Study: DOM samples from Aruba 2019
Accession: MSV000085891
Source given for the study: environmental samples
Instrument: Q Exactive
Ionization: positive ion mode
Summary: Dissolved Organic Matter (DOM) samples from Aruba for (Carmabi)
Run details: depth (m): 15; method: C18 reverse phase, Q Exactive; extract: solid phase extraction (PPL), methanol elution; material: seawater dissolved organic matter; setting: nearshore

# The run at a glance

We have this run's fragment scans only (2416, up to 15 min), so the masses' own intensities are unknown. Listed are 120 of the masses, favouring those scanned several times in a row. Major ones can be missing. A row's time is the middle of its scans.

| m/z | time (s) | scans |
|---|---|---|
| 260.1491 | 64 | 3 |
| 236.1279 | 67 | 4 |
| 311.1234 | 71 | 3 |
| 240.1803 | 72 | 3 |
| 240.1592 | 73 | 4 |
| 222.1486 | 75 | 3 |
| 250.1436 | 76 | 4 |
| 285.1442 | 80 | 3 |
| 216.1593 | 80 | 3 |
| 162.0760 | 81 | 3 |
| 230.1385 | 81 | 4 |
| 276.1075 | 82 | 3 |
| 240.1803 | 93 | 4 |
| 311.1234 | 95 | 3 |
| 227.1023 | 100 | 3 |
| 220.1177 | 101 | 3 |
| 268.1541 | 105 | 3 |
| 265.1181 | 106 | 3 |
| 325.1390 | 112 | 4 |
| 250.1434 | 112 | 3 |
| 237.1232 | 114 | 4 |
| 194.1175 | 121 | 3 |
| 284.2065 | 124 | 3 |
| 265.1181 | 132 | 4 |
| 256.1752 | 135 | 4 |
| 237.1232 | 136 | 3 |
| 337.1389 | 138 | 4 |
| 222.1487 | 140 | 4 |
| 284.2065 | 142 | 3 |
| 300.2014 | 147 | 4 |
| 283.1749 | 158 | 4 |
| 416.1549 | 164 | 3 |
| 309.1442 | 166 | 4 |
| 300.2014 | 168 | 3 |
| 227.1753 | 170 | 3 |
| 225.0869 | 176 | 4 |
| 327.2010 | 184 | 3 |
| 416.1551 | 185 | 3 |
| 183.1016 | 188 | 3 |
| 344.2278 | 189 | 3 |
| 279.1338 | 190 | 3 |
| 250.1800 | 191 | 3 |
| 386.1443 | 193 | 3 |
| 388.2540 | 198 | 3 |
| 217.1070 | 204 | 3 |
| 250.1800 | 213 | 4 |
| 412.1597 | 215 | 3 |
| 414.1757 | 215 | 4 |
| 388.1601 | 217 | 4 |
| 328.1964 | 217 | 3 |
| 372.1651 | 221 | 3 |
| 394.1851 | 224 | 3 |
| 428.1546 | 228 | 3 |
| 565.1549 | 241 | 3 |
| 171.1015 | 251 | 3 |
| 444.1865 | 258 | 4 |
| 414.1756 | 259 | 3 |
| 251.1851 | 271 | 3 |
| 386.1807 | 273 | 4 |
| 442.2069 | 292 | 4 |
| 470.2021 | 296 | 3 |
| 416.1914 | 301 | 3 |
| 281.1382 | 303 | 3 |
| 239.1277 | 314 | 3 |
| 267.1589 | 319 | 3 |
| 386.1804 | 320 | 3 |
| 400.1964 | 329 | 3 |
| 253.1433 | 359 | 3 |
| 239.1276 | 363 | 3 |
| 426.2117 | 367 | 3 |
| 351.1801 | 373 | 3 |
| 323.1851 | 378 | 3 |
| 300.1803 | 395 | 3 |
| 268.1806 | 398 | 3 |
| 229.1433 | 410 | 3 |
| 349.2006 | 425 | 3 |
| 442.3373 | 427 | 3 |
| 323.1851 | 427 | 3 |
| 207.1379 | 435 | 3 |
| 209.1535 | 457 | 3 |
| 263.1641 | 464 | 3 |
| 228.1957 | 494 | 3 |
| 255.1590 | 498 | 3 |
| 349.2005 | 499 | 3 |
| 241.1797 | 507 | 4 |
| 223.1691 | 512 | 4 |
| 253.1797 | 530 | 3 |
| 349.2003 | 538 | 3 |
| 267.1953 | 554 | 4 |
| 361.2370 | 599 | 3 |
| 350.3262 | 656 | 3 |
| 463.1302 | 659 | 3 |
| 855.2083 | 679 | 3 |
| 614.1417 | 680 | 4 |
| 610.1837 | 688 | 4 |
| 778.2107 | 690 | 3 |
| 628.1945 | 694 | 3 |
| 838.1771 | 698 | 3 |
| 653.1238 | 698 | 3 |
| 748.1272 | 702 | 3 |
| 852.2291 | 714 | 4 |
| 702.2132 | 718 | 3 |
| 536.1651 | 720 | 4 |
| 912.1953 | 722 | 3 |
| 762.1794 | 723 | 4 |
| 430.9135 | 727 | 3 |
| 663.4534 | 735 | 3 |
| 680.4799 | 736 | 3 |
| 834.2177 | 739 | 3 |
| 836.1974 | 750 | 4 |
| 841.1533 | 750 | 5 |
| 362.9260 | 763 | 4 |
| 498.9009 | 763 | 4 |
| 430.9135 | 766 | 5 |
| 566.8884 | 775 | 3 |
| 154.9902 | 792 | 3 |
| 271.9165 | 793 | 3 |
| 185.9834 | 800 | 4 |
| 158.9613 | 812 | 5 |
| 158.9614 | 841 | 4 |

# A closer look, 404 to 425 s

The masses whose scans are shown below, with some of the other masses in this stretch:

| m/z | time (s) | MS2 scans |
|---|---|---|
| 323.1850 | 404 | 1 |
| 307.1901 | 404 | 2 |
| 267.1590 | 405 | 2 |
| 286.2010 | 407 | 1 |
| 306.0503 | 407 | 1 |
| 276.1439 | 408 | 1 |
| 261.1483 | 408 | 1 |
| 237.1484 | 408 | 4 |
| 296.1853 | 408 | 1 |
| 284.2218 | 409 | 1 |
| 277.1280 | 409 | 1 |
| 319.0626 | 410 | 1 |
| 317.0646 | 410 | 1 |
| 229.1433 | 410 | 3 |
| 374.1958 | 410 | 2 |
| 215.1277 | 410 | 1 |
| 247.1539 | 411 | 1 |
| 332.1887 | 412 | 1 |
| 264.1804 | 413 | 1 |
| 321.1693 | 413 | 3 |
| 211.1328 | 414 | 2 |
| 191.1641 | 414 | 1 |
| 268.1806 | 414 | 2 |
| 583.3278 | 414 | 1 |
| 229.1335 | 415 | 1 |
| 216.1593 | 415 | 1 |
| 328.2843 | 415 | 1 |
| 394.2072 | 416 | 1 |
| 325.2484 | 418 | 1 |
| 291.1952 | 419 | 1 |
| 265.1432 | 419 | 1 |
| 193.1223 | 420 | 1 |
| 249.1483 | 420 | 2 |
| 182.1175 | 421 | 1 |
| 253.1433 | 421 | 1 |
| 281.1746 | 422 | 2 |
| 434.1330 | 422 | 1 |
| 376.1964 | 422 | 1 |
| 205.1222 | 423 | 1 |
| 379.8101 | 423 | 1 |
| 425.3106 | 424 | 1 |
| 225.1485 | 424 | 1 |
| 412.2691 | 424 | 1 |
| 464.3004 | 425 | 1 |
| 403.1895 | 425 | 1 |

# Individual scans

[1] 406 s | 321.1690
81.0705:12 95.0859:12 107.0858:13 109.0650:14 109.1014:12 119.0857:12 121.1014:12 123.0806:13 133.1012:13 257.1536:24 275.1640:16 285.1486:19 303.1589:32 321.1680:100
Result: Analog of Burrodin (C=C1C(=O)OC2CC(C)C3C(O)CC(=O)C3(C)CC12); mass difference +56.0262, +C3H4O. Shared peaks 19, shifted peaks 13. Likely C18H24O5, observed as [M+H]+. The scaffold is a hypothesis.
Fragment ions: m/z 321.1680 precursor; m/z 303.1589 C18H23O4+; m/z 285.1486 C18H21O3+; m/z 275.1640 C17H23O3+; m/z 257.1536 C17H21O2+; m/z 133.1012 C10H13+; m/z 123.0806 C8H11O+; m/z 121.1014 C9H13+; m/z 119.0857 C9H11+; m/z 109.1014 C8H13+; m/z 109.0650 C7H9O+; m/z 107.0858 C8H11+; m/z 95.0859 C7H11+; m/z 81.0705 C6H9+

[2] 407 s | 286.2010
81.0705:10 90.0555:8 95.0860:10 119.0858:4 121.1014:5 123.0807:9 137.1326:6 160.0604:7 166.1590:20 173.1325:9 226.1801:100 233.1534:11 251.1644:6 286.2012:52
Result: Composition C15H28NO4+; not identified further. (p = 1.00). Likely class: Carboxylic acids and derivatives.
Fragment ions: m/z 286.2012 precursor; m/z 251.1644 C15H23O3+; m/z 233.1534 C15H21O2+; m/z 226.1801 C13H24NO2+; m/z 173.1325 C13H17+; m/z 166.1590 C11H20N+; m/z 160.0604 C6H10NO4+; m/z 137.1326 C10H17+; m/z 123.0807 C8H11O+; m/z 121.1014 C9H13+; m/z 119.0858 C9H11+; m/z 95.0860 C7H11+; m/z 90.0555 C3H8NO2+; m/z 81.0705 C6H9+

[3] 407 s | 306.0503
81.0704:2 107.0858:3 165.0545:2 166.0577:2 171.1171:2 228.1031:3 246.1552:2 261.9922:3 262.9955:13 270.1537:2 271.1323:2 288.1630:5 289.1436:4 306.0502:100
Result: Small ions: 81.0704 C6H9+.

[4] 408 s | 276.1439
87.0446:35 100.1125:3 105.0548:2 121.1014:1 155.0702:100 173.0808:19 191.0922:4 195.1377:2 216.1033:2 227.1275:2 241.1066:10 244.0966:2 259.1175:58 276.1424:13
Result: Composition C12H22NO6+; not identified further. (p = 1.00).
Fragment ions: m/z 276.1424 precursor; m/z 259.1175 C12H19O6+; m/z 241.1066 C12H17O5+; m/z 191.0922 C8H15O5+; m/z 173.0808 C8H13O4+; m/z 155.0702 C8H11O3+; m/z 87.0446 C4H7O2+

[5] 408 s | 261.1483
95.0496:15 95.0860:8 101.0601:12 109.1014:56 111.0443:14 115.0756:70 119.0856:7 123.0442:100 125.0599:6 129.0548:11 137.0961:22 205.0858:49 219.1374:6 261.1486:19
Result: Composition C16H21O3+; not identified further. (p = 0.99).
Fragment ions: m/z 261.1486 precursor; m/z 219.1374 C14H19O2+; m/z 205.0858 C12H13O3+; m/z 137.0961 C9H13O+; m/z 129.0548 C6H9O3+; m/z 125.0599 C7H9O2+; m/z 123.0442 C7H7O2+; m/z 119.0856 C9H11+; m/z 115.0756 C6H11O2+; m/z 111.0443 C6H7O2+; m/z 109.1014 C8H13+; m/z 101.0601 C5H9O2+; m/z 95.0860 C7H11+; m/z 95.0496 C6H7O+

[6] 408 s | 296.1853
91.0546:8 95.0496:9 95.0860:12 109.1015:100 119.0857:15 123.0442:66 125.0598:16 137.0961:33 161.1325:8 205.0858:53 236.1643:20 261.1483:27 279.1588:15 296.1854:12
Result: Composition C16H26NO4+; not identified further. (p = 1.00).
Fragment ions: m/z 296.1854 precursor; m/z 279.1588 C16H23O4+; m/z 261.1483 C16H21O3+; m/z 236.1643 C14H22NO2+; m/z 161.1325 C12H17+; m/z 137.0961 C9H13O+; m/z 125.0598 C7H9O2+; m/z 123.0442 C7H7O2+; m/z 119.0857 C9H11+; m/z 109.1015 C8H13+; m/z 95.0860 C7H11+; m/z 95.0496 C6H7O+; m/z 91.0546 C7H7+

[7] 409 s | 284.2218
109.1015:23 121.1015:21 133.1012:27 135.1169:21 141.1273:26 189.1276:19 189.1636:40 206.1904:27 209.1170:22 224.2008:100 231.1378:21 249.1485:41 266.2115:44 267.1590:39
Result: Composition C16H30NO3+; not identified further. (p = 0.99).
Fragment ions: m/z 266.2115 C16H28NO2+; m/z 224.2008 C14H26NO+; m/z 206.1904 C14H24N+; m/z 189.1636 C14H21+; m/z 189.1276 C13H17O+; m/z 141.1273 C9H17O+; m/z 135.1169 C10H15+; m/z 133.1012 C10H13+; m/z 121.1015 C9H13+; m/z 109.1015 C8H13+

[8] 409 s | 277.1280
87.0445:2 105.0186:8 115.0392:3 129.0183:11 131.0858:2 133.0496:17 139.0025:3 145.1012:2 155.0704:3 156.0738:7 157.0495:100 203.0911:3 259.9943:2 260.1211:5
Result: [M+H]+ of C12H20O7; best candidate, uncertain: Triethyl citrate, CCOC(=O)CC(O)(CC(=O)OCC)C(=O)OCC. (p = 0.61).
Fragment ions: m/z 157.0495 C7H9O4+; m/z 133.0496 C5H9O4+; m/z 129.0183 C5H5O4+; m/z 105.0186 C3H5O4+
Candidates for C12H20O7 [M+H]+, with the chance of each: Triethyl citrate, CCOC(=O)CC(O)(CC(=O)OCC)C(=O)OCC: 61%; none of these: 39%

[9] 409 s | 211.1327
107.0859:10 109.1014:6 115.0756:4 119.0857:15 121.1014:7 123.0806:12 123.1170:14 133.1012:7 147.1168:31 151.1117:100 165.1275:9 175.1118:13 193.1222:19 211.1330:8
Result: Ion C12H19O3+, likely [M+H]+ of C12H18O3; structure open. (p = 0.86).
Fragment ions: m/z 211.1330 precursor; m/z 193.1222 C12H17O2+; m/z 175.1118 C12H15O+; m/z 165.1275 C11H17O+; m/z 151.1117 C10H15O+; m/z 147.1168 C11H15+; m/z 133.1012 C10H13+; m/z 123.1170 C9H15+; m/z 123.0806 C8H11O+; m/z 121.1014 C9H13+; m/z 119.0857 C9H11+; m/z 115.0756 C6H11O2+; m/z 109.1014 C8H13+; m/z 107.0859 C8H11+

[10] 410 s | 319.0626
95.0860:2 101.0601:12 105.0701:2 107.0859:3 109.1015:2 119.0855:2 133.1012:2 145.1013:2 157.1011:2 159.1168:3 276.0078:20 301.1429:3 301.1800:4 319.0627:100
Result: Small ions: 157.1011 C12H13+, 145.1013 C11H13+, 133.1012 C10H13+, 119.0855 C9H11+, 109.1015 C8H13+, 107.0859 C8H11+, 105.0701 C8H9+, 101.0601 C5H9O2+, 95.0860 C7H11+.

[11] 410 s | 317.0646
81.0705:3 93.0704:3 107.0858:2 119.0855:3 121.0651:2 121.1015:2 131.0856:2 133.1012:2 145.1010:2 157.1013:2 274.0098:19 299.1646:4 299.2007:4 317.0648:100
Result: Ranked ion formulas (unconfirmed): C16H18BrN2+, score 0.88. The first would be C16H17BrN2 as [M+H]+. Under C16H18BrN2+: fragments: 157.1013 C12H13+, 145.1010 C11H13+, 133.1012 C10H13+, 131.0856 C10H11+, 121.1015 C9H13+, 119.0855 C9H11+, 107.0858 C8H11+, 93.0704 C7H9+, 81.0705 C6H9+.

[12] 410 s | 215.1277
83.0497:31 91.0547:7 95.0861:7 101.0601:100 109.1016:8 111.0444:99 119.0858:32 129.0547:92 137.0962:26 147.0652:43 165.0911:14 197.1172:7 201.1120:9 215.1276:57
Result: Composition C11H19O4+; not identified further. (p = 1.00).
Fragment ions: m/z 215.1276 precursor; m/z 201.1120 C10H17O4+; m/z 197.1172 C11H17O3+; m/z 165.0911 C10H13O2+; m/z 147.0652 C6H11O4+; m/z 137.0962 C9H13O+; m/z 129.0547 C6H9O3+; m/z 119.0858 C9H11+; m/z 111.0444 C6H7O2+; m/z 109.1016 C8H13+; m/z 101.0601 C5H9O2+; m/z 95.0861 C7H11+; m/z 91.0547 C7H7+; m/z 83.0497 C5H7O+

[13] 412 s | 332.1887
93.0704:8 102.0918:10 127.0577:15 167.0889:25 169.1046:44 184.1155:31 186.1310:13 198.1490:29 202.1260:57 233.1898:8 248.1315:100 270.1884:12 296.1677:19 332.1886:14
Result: Ion C16H30NO4S+, likely [M+H]+ of C16H29NO4S; structure open. (p = 0.90).
Fragment ions: m/z 332.1886 precursor; m/z 296.1677 C16H26NO2S+; m/z 270.1884 C15H28NOS+; m/z 248.1315 C11H22NO3S+; m/z 233.1898 C16H25O+; m/z 202.1260 C10H20NOS+; m/z 198.1490 C11H20NO2+; m/z 186.1310 C10H20NS+; m/z 184.1155 C10H18NS+; m/z 169.1046 C10H17S+; m/z 167.0889 C10H15S+; m/z 127.0577 C7H11S+; m/z 102.0918 C5H12NO+; m/z 93.0704 C7H9+

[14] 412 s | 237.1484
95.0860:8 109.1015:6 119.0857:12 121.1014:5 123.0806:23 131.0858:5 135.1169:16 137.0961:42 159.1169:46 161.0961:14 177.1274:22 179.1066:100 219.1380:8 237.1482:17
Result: Ion C14H21O3+, likely [M+H]+ of C14H20O3; structure open. (p = 0.78).
Fragment ions: m/z 237.1482 precursor; m/z 219.1380 C14H19O2+; m/z 179.1066 C11H15O2+; m/z 177.1274 C12H17O+; m/z 161.0961 C11H13O+; m/z 159.1169 C12H15+; m/z 137.0961 C9H13O+; m/z 135.1169 C10H15+; m/z 131.0858 C10H11+; m/z 123.0806 C8H11O+; m/z 121.1014 C9H13+; m/z 119.0857 C9H11+; m/z 109.1015 C8H13+; m/z 95.0860 C7H11+
Candidates for C14H20O3 [M+H]+, with the chance of each: CC(=O)C=C(C)C12OOC(C=C1C)CC2(C)C: 47%; CC(=O)C=C(C)C12OC1(C)C1OC1CC2(C)C: 12%; 4-[5-(4-oxopentan-2-yl)furan-2-yl]pentan-2-one, CC(=O)CC(C)c1ccc(C(C)CC(C)=O)o1: 10%; none of these: 31%

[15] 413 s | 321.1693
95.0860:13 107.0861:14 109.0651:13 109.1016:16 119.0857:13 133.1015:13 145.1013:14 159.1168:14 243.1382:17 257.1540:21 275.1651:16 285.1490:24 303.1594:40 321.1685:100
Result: Ion C18H25O5+, likely [M+H]+ of C18H24O5; structure open. (p = 0.90).
Fragment ions: m/z 321.1685 precursor; m/z 303.1594 C18H23O4+; m/z 285.1490 C18H21O3+; m/z 275.1651 C17H23O3+; m/z 257.1540 C17H21O2+; m/z 243.1382 C16H19O2+; m/z 159.1168 C12H15+; m/z 145.1013 C11H13+; m/z 133.1015 C10H13+; m/z 119.0857 C9H11+; m/z 109.1016 C8H13+; m/z 109.0651 C7H9O+; m/z 107.0861 C8H11+; m/z 95.0860 C7H11+

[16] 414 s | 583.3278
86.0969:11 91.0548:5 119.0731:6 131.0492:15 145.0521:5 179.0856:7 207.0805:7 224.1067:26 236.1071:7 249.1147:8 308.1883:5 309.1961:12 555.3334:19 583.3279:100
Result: Ion C35H43N4O4+, likely [M+H]+ of C35H42N4O4; structure open. (p = 0.82). Likely class: Carboxylic acids and derivatives.
Fragment ions: m/z 583.3279 precursor; m/z 555.3334 C34H43N4O3+; m/z 309.1961 C20H25N2O+; m/z 308.1883 C20H24N2O+•; m/z 249.1147 C15H13N4+; m/z 236.1071 C16H14NO+; m/z 224.1067 C15H14NO+; m/z 207.0805 C15H11O+; m/z 179.0856 C14H11+; m/z 131.0492 C9H7O+; m/z 119.0731 C8H9N+•; m/z 91.0548 C7H7+; m/z 86.0969 C5H12N+

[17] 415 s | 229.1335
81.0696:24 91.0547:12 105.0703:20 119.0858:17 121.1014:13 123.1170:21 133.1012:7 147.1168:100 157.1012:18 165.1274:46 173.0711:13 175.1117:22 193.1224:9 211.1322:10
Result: Tentative composition C14H17N2O+. (p = 0.87).
Fragment ions: m/z 175.1117 C12H15O+; m/z 173.0711 C10H9N2O+; m/z 157.1012 C12H13+; m/z 147.1168 C11H15+; m/z 133.1012 C10H13+; m/z 121.1014 C9H13+; m/z 119.0858 C9H11+; m/z 105.0703 C8H9+; m/z 91.0547 C7H7+; m/z 81.0696 C6H9+

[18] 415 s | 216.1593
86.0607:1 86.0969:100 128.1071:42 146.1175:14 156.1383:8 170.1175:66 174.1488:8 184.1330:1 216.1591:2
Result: Best structure, with high confidence: Ethyl 3-(N-butylacetamido)propionate, CCCCN(CCC(=O)OCC)C(C)=O (C11H21NO3, [M+H]+). (p = 0.95). Likely class: Carboxylic acids and derivatives.
Fragment ions: m/z 216.1591 precursor; m/z 174.1488 C9H20NO2+; m/z 170.1175 C9H16NO2+; m/z 156.1383 C9H18NO+; m/z 146.1175 C7H16NO2+; m/z 128.1071 C7H14NO+ (piece *CN(CCCC)C(C)=O); m/z 86.0969 C5H12N+
Candidates for C11H21NO3 [M+H]+, with the chance of each: Ethyl 3-(N-butylacetamido)propionate, CCCCN(CCC(=O)OCC)C(C)=O: 95%; none of these: 5%

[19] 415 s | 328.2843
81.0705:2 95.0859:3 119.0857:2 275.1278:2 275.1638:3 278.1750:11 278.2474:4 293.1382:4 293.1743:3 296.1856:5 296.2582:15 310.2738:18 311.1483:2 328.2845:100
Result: Composition C19H38NO3+; not identified further. (p = 0.99).
Fragment ions: m/z 328.2845 precursor; m/z 310.2738 C19H36NO2+; m/z 296.2582 C18H34NO2+; m/z 278.2474 C18H32NO+; m/z 119.0857 C9H11+; m/z 95.0859 C7H11+; m/z 81.0705 C6H9+

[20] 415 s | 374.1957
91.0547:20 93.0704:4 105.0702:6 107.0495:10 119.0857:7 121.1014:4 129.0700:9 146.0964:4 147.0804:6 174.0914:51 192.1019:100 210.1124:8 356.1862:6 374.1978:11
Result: Composition C21H28NO5+; not identified further. (p = 0.99).
Fragment ions: m/z 374.1978 precursor; m/z 356.1862 C21H26NO4+; m/z 210.1124 C11H16NO3+; m/z 192.1019 C11H14NO2+; m/z 174.0914 C11H12NO+; m/z 147.0804 C10H11O+; m/z 146.0964 C10H12N+; m/z 129.0700 C10H9+; m/z 119.0857 C9H11+; m/z 107.0495 C7H7O+; m/z 105.0702 C8H9+; m/z 93.0704 C7H9+; m/z 91.0547 C7H7+

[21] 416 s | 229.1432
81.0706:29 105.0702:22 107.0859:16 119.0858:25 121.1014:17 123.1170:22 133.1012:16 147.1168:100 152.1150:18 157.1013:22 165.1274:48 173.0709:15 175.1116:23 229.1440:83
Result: Level 3: C12H20O4 | [M+H]+ | FA 12:2;O2 or isomer. Compound class: fatty acid.
Fragment ions: m/z 229.1440 precursor; m/z 175.1116 C12H15O+; m/z 165.1274 C11H17O+; m/z 157.1013 C12H13+; m/z 147.1168 C11H15+; m/z 133.1012 C10H13+; m/z 123.1170 C9H15+; m/z 121.1014 C9H13+; m/z 119.0858 C9H11+; m/z 107.0859 C8H11+; m/z 105.0702 C8H9+; m/z 81.0706 C6H9+

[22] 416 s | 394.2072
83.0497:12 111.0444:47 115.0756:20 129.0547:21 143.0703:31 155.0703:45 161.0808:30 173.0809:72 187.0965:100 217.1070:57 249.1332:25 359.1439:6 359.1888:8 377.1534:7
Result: Ion C17H32NO9+, likely [M+NH4]+ of C17H28O9; structure open. (p = 0.95). Likely class: Carboxylic acids and derivatives.
Fragment ions: m/z 249.1332 C11H21O6+; m/z 217.1070 C10H17O5+; m/z 187.0965 C9H15O4+; m/z 173.0809 C8H13O4+; m/z 161.0808 C7H13O4+; m/z 155.0703 C8H11O3+; m/z 143.0703 C7H11O3+; m/z 129.0547 C6H9O3+; m/z 115.0756 C6H11O2+; m/z 111.0444 C6H7O2+; m/z 83.0497 C5H7O+
Candidates for C17H28O9 [M+NH4]+, with the chance of each: COC(=O)CCCCC(=O)OCCOCCOC(=O)CCCCC(=O)O (in silico): 14%; none of these: 86%

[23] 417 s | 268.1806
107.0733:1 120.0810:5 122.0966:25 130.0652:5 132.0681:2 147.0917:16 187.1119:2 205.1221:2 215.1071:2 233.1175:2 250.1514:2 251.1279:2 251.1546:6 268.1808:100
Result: Ion C17H22N3+, likely [M+H]+ of C17H21N3; structure open. (p = 0.99).
Fragment ions: m/z 268.1808 precursor; m/z 251.1546 C17H19N2+; m/z 147.0917 C9H11N2+; m/z 130.0652 C9H8N+; m/z 122.0966 C8H12N+; m/z 120.0810 C8H10N+
Candidates for C17H21N3 [M+H]+, with the chance of each: 1,2-bis(2-ethylphenyl)guanidine, CCc1ccccc1N=C(N)Nc1ccccc1CC: 10%; none of these: 90%

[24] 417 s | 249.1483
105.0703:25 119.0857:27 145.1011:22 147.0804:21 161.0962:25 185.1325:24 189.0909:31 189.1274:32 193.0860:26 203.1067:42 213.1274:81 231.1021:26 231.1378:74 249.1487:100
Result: Composition C15H21O3+; not identified further. (p = 1.00).
Fragment ions: m/z 249.1487 precursor; m/z 231.1378 C15H19O2+; m/z 213.1274 C15H17O+; m/z 203.1067 C13H15O2+; m/z 193.0860 C11H13O3+; m/z 189.1274 C13H17O+; m/z 189.0909 C12H13O2+; m/z 185.1325 C14H17+; m/z 161.0962 C11H13O+; m/z 147.0804 C10H11O+; m/z 145.1011 C11H13+; m/z 119.0857 C9H11+; m/z 105.0703 C8H9+

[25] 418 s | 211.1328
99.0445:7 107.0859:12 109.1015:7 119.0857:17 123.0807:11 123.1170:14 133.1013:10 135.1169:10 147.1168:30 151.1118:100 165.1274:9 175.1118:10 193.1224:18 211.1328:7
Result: Appears at about the same time as scan 21, and the two masses fit one molecule, C12H20O4, as [M+H]+ there and [M+H-H2O]+ here. That would make the ion C12H19O3+.
Fragment ions: m/z 211.1328 precursor; m/z 193.1224 C12H17O2+; m/z 175.1118 C12H15O+; m/z 165.1274 C11H17O+; m/z 151.1118 C10H15O+; m/z 147.1168 C11H15+; m/z 135.1169 C10H15+; m/z 133.1013 C10H13+; m/z 123.1170 C9H15+; m/z 123.0807 C8H11O+; m/z 119.0857 C9H11+; m/z 109.1015 C8H13+; m/z 107.0859 C8H11+; m/z 99.0445 C5H7O2+

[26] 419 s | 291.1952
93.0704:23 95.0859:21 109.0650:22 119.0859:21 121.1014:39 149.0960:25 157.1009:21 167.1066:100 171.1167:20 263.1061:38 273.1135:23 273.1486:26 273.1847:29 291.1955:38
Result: Composition C18H27O3+; not identified further. (p = 0.99).
Fragment ions: m/z 291.1955 precursor; m/z 273.1847 C18H25O2+; m/z 171.1167 C13H15+; m/z 167.1066 C10H15O2+; m/z 157.1009 C12H13+; m/z 149.0960 C10H13O+; m/z 121.1014 C9H13+; m/z 119.0859 C9H11+; m/z 109.0650 C7H9O+; m/z 95.0859 C7H11+; m/z 93.0704 C7H9+

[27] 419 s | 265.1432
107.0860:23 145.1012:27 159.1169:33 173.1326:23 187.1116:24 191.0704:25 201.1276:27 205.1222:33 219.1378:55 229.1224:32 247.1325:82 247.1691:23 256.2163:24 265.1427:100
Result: Composition C15H21O4+; not identified further. (p = 1.00).
Fragment ions: m/z 265.1427 precursor; m/z 247.1325 C15H19O3+; m/z 229.1224 C15H17O2+; m/z 219.1378 C14H19O2+; m/z 205.1222 C13H17O2+; m/z 201.1276 C14H17O+; m/z 191.0704 C11H11O3+; m/z 187.1116 C13H15O+; m/z 173.1326 C13H17+; m/z 159.1169 C12H15+; m/z 145.1012 C11H13+; m/z 107.0860 C8H11+

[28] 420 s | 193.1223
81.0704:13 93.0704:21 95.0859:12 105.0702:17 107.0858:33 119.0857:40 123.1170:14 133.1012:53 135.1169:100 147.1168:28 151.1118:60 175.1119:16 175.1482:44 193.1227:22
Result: Composition C12H17O2+; not identified further. (p = 0.99).
Fragment ions: m/z 193.1227 precursor; m/z 175.1119 C12H15O+; m/z 151.1118 C10H15O+; m/z 147.1168 C11H15+; m/z 135.1169 C10H15+; m/z 133.1012 C10H13+; m/z 123.1170 C9H15+; m/z 119.0857 C9H11+; m/z 107.0858 C8H11+; m/z 105.0702 C8H9+; m/z 95.0859 C7H11+; m/z 93.0704 C7H9+; m/z 81.0704 C6H9+

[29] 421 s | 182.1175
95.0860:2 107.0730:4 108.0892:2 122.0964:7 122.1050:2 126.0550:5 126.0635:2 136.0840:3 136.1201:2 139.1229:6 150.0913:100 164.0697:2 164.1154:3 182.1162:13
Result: Ion C10H16NO2+, likely [M+H]+ of C10H15NO2; structure open. (p = 0.90). Likely class: Pyridines and derivatives.
Fragment ions: m/z 182.1162 precursor; m/z 150.0913 C9H12NO+; m/z 126.0550 C6H8NO2+; m/z 122.0964 C8H12N+

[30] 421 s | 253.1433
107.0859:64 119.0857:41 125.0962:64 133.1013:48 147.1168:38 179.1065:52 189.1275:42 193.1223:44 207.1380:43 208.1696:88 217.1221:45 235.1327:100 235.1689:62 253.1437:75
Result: Composition C14H21O4+; not identified further. (p = 1.00).
Fragment ions: m/z 253.1437 precursor; m/z 235.1327 C14H19O3+; m/z 217.1221 C14H17O2+; m/z 207.1380 C13H19O2+; m/z 193.1223 C12H17O2+; m/z 189.1275 C13H17O+; m/z 179.1065 C11H15O2+; m/z 147.1168 C11H15+; m/z 133.1013 C10H13+; m/z 125.0962 C8H13O+; m/z 119.0857 C9H11+; m/z 107.0859 C8H11+

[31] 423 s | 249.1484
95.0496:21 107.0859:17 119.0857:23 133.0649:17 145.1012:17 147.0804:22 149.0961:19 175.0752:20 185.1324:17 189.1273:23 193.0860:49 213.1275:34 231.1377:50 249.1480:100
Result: Composition C15H21O3+; not identified further. (p = 1.00).
Fragment ions: m/z 249.1480 precursor; m/z 231.1377 C15H19O2+; m/z 213.1275 C15H17O+; m/z 193.0860 C11H13O3+; m/z 189.1273 C13H17O+; m/z 185.1324 C14H17+; m/z 175.0752 C11H11O2+; m/z 149.0961 C10H13O+; m/z 147.0804 C10H11O+; m/z 145.1012 C11H13+; m/z 133.0649 C9H9O+; m/z 119.0857 C9H11+; m/z 107.0859 C8H11+; m/z 95.0496 C6H7O+

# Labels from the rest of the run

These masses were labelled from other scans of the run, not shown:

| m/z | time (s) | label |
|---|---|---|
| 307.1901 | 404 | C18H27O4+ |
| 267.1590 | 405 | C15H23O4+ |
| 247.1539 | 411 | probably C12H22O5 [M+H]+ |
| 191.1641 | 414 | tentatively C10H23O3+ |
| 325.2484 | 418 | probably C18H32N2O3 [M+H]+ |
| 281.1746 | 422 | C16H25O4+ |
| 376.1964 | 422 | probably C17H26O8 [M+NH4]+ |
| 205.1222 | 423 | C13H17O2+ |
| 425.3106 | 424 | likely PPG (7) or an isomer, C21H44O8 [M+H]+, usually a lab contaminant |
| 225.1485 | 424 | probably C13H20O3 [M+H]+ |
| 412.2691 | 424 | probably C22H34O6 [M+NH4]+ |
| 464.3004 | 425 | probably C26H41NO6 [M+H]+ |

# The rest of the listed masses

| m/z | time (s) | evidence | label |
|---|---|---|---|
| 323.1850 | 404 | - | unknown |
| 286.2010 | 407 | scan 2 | C15H28NO4+ |
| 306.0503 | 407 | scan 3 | unknown |
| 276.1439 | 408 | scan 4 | C12H22NO6+ |
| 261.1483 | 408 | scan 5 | C16H21O3+ |
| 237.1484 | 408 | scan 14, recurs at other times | probably C14H20O3 [M+H]+ (perhaps background, or a peak's tail) |
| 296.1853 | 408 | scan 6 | C16H26NO4+ |
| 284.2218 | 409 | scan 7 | C16H30NO3+ |
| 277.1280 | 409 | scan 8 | tentatively Triethyl citrate, C12H20O7 [M+H]+, usually a lab contaminant |
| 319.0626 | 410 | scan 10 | unknown |
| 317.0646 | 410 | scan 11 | unknown |
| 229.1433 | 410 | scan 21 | tentatively FA 12:2;O2 or an isomer, C12H20O4 [M+H]+ |
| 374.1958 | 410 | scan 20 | C21H28NO5+ |
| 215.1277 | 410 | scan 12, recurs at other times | C11H19O4+ (perhaps background, or a peak's tail) |
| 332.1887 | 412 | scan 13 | probably C16H29NO4S [M+H]+ |
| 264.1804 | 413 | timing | probably [M+NH4]+ of the molecule that gives 247.1539 (C12H22O5) |
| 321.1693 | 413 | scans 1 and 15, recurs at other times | probably C18H24O5 [M+H]+ (perhaps background, or a peak's tail) |
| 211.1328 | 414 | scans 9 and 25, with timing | probably [M+H-H2O]+ of the molecule that gives 229.1433 (tentatively FA 12:2;O2 or an isomer) |
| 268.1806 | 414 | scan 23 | probably C17H21N3 [M+H]+ |
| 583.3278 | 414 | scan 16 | probably C35H42N4O4 [M+H]+ |
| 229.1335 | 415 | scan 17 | tentatively C14H17N2O+ |
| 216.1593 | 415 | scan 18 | Ethyl 3-(N-butylacetamido)propionate, C11H21NO3 [M+H]+ |
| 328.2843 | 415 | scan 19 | C19H38NO3+ |
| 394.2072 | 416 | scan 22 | probably C17H28O9 [M+NH4]+ |
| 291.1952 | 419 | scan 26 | C18H27O3+ |
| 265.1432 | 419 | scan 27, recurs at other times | C15H21O4+ (perhaps background, or a peak's tail) |
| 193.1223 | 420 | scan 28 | C12H17O2+ |
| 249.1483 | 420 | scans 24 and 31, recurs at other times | C15H21O3+ (perhaps background, or a peak's tail) |
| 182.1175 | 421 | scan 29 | probably C10H15NO2 [M+H]+ |
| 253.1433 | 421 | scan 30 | C14H21O4+ |
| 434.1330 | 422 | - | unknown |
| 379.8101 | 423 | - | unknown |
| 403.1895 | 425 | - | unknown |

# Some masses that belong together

- At 410 s, 2 masses probably come from one molecule, tentatively FA 12:2;O2 or an isomer (C12H20O4): 229.1433 [M+H]+ and 211.1328 [M+H-H2O]+.
- At 411 s, 2 masses probably come from one molecule, C12H22O5: 247.1539 [M+H]+ and 264.1804 [M+NH4]+.